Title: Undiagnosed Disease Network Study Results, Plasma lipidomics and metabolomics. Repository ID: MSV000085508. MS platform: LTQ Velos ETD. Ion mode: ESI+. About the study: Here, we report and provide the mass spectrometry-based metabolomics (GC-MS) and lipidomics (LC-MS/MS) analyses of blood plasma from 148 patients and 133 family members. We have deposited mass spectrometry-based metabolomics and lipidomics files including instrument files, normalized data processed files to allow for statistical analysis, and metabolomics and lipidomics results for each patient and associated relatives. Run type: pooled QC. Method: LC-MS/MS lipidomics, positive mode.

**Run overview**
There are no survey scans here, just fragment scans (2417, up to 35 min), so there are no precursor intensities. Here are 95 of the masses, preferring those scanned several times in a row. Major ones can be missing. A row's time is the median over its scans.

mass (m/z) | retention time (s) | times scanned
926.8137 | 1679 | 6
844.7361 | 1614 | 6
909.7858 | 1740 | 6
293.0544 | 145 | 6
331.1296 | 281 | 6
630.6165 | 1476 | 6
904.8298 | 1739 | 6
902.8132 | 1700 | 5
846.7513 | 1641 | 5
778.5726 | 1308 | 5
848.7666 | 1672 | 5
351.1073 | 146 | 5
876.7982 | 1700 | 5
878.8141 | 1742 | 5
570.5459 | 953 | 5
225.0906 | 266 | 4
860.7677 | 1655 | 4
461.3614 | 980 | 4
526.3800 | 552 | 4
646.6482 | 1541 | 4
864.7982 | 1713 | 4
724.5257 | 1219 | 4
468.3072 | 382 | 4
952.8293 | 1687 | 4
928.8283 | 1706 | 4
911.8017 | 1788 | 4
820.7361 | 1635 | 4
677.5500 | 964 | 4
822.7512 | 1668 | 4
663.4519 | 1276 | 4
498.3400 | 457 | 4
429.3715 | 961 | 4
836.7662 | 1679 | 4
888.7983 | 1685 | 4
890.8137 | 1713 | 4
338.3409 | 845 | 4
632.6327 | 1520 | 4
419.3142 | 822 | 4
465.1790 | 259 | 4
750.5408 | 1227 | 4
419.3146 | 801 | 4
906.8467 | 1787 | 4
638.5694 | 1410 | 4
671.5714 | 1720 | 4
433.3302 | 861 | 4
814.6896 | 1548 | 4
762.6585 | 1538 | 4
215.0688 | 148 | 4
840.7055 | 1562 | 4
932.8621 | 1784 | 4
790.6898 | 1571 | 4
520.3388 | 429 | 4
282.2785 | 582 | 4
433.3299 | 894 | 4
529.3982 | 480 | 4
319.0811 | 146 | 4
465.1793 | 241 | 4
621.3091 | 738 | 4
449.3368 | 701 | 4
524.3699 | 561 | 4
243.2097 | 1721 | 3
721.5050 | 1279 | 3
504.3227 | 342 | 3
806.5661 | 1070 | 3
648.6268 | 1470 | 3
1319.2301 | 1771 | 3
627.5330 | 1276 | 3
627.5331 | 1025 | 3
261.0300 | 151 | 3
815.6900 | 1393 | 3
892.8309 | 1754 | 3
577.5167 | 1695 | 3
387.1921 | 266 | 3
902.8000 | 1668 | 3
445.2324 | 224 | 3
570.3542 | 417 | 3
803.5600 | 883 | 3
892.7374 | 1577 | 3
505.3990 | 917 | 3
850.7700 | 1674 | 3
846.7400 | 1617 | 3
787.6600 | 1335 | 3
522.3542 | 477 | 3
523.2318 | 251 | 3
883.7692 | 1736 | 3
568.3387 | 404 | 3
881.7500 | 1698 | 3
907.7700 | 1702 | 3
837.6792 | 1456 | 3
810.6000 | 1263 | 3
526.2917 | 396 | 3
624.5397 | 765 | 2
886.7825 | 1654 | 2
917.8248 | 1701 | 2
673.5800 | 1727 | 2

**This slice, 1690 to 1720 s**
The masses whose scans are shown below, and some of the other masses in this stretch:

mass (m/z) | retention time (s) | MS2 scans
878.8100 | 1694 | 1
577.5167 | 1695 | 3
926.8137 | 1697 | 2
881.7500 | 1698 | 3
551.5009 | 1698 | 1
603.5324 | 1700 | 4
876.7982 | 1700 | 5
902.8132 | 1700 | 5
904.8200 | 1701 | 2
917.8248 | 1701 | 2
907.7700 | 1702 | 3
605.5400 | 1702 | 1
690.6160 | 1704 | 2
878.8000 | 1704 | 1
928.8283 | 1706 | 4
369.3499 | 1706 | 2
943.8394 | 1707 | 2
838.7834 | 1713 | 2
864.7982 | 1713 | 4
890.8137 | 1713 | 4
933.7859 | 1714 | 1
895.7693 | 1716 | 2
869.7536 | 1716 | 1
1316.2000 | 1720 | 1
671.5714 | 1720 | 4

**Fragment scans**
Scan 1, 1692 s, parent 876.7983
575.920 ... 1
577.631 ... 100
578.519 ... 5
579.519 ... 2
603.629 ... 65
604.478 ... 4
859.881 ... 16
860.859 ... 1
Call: Ion formula probably C55H106NO6+.

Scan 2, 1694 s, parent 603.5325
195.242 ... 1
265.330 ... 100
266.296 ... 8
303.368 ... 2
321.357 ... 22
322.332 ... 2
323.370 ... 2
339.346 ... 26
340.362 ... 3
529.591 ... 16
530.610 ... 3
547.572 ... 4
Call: Ion formula probably C39H71O4+. This scan alone may not settle the call.

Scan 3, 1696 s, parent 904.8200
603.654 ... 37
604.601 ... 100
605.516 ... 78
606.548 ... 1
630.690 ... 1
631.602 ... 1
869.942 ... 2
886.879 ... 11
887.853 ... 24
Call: Ion formula probably C57H108NO6+. What was isolated is the M+2 isotope of that ion.

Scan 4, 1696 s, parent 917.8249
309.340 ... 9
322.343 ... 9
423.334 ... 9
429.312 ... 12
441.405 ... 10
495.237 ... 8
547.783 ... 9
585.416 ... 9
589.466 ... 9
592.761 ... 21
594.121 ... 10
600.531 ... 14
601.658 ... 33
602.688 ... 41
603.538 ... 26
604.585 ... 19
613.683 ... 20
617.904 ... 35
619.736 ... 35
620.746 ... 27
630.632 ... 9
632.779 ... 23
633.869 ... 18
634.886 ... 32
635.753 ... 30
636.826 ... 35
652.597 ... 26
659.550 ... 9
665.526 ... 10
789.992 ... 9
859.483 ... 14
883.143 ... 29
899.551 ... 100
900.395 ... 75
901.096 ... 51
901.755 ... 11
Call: Ion formula probably C57H109N2O6+. This scan alone may not settle the call.

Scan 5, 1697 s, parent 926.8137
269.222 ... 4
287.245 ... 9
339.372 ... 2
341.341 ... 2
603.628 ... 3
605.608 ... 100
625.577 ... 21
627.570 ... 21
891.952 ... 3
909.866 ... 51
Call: Fragments: 627.570 C42H75O3+, 625.577 C39H77O5+. Ion formula probably C59H108NO6+. Confidence 0.68.

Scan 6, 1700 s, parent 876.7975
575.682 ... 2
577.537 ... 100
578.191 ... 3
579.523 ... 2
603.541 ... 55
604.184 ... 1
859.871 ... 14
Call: Ion formula probably C55H106NO6+.

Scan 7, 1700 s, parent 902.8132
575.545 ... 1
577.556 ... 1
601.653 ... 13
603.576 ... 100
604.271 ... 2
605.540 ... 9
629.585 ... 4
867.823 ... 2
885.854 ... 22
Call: Composition C57H108NO6+; not identified further. This scan alone may not settle the call.

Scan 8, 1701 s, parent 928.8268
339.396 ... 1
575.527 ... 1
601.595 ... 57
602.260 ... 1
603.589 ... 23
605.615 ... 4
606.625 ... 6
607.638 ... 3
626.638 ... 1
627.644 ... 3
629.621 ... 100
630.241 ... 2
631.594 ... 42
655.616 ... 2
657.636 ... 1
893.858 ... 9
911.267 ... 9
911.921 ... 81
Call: Composition C59H110NO6+; not identified further. This scan alone may not settle the call.

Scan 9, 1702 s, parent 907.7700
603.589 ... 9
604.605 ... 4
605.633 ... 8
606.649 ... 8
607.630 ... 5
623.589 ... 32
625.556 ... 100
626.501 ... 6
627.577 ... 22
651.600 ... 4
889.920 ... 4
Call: Likely formula C57H104O6 ([M+Na]+, ion C57H104NaO6+). This scan alone may not settle the call. Confidence 0.91.

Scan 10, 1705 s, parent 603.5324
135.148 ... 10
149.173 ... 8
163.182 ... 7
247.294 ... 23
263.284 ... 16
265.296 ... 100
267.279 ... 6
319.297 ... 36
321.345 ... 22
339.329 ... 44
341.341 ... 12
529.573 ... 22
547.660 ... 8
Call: Ion formula probably C39H71O4+.

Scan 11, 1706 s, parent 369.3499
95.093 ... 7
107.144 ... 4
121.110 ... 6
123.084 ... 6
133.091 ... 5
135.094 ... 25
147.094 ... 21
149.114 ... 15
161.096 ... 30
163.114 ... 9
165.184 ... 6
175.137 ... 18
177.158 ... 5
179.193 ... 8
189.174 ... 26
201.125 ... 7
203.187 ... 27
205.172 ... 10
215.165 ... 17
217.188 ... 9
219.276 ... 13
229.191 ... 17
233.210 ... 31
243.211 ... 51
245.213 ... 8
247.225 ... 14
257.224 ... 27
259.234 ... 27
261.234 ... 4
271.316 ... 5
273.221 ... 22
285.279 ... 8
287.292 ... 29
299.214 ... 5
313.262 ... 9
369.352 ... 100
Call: Composition C27H45+; not identified further. This scan alone may not settle the call. Much of the strong signal is not assigned to this ion.

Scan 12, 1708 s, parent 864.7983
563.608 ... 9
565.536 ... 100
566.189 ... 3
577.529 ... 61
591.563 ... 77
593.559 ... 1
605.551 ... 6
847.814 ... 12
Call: Composition C54H106NO6+; not identified further. This scan alone may not settle the call.

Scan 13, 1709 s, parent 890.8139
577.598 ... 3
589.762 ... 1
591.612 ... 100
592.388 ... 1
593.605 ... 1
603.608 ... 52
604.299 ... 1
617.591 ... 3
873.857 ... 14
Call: Composition C56H108NO6+; not identified further. This scan alone may not settle the call.

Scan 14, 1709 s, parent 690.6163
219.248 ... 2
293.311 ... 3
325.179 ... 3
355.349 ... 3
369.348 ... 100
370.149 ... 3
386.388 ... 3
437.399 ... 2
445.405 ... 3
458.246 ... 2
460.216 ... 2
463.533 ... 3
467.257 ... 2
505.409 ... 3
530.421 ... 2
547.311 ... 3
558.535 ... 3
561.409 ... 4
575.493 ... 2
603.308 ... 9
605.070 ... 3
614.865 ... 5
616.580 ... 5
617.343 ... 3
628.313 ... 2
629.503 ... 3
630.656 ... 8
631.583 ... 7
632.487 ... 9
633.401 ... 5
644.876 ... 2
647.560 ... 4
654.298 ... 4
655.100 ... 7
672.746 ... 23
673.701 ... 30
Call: Ion formula probably C47H80NO2+. Much of the strong signal is not assigned to this ion.

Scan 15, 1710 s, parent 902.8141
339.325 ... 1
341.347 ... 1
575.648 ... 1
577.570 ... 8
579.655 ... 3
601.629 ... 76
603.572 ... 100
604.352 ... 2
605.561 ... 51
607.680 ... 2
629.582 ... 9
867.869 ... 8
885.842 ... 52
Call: Comes out with scan 9, and the two masses fit one molecule, C57H104O6, as [M+Na]+ there and [M+NH4]+ here. That would make the ion C57H108NO6+.

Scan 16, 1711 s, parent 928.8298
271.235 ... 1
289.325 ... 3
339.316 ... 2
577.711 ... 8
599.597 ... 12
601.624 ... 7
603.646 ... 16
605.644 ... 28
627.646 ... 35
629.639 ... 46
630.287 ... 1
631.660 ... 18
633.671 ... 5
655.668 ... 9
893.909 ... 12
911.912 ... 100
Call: Ion formula probably C59H110NO6+.

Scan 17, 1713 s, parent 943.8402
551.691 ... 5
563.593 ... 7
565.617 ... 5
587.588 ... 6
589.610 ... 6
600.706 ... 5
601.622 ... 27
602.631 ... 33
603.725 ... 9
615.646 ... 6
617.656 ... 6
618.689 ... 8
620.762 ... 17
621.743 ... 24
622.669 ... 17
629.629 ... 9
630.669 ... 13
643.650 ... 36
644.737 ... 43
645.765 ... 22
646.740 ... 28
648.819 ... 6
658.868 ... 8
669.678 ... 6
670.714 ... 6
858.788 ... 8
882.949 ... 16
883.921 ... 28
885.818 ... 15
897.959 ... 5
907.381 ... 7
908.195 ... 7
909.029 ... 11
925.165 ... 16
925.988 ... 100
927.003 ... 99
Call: Ion formula probably C59H111N2O6+. This ion alone may not settle the call.

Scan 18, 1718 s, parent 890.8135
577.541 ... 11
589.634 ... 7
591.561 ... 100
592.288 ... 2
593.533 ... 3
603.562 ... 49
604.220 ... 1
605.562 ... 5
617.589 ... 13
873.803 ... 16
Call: Composition C56H108NO6+; not identified further. This scan alone may not settle the call.

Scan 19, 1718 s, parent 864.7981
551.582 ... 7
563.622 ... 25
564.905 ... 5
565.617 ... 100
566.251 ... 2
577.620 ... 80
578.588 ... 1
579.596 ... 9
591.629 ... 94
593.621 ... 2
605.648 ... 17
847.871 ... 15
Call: Composition C54H106NO6+; not identified further. This scan alone may not settle the call.

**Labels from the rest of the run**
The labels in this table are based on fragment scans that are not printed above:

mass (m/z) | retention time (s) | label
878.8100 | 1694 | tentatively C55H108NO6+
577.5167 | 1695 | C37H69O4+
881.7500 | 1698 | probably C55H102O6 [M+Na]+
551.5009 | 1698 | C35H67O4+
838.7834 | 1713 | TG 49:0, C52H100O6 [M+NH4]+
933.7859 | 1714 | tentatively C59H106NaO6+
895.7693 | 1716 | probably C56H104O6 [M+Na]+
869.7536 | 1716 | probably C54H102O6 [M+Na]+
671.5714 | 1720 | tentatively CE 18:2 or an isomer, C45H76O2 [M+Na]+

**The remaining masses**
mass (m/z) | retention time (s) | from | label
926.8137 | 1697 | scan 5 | tentatively C59H108NO6+
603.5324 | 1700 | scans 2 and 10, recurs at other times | tentatively C39H71O4+ (perhaps background, or a peak's tail)
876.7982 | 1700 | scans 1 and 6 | tentatively C55H106NO6+
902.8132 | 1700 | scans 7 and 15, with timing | probably [M+NH4]+ of the molecule that gives 907.7700 (C57H104O6)
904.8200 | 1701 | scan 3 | perhaps an isotope peak of C57H108NO6+
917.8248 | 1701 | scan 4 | tentatively C57H109N2O6+
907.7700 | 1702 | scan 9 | probably C57H104O6 [M+Na]+
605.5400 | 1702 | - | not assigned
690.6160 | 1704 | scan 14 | tentatively C47H80NO2+ (the spectrum may be mixed)
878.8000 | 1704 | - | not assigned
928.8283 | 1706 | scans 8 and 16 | probably C59H110NO6+
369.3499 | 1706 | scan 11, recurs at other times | probably C27H45+ (the spectrum may be mixed) (perhaps background, or a peak's tail)
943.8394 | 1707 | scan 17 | tentatively C59H111N2O6+
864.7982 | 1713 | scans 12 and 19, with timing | probably [M+NH4]+ of the molecule that gives 869.7536 (C54H102O6)
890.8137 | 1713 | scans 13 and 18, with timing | probably [M+NH4]+ of the molecule that gives 895.7693 (C56H104O6)
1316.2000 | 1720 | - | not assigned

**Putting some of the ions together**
- At 1702 s, 2 masses probably come from one molecule, C57H104O6: 907.7700 [M+Na]+ and 902.8132 [M+NH4]+.
- At 1716 s, 2 masses probably come from one molecule, C56H104O6: 895.7693 [M+Na]+ and 890.8137 [M+NH4]+.
- At 1716 s, 2 masses probably come from one molecule, C54H102O6: 869.7536 [M+Na]+ and 864.7982 [M+NH4]+.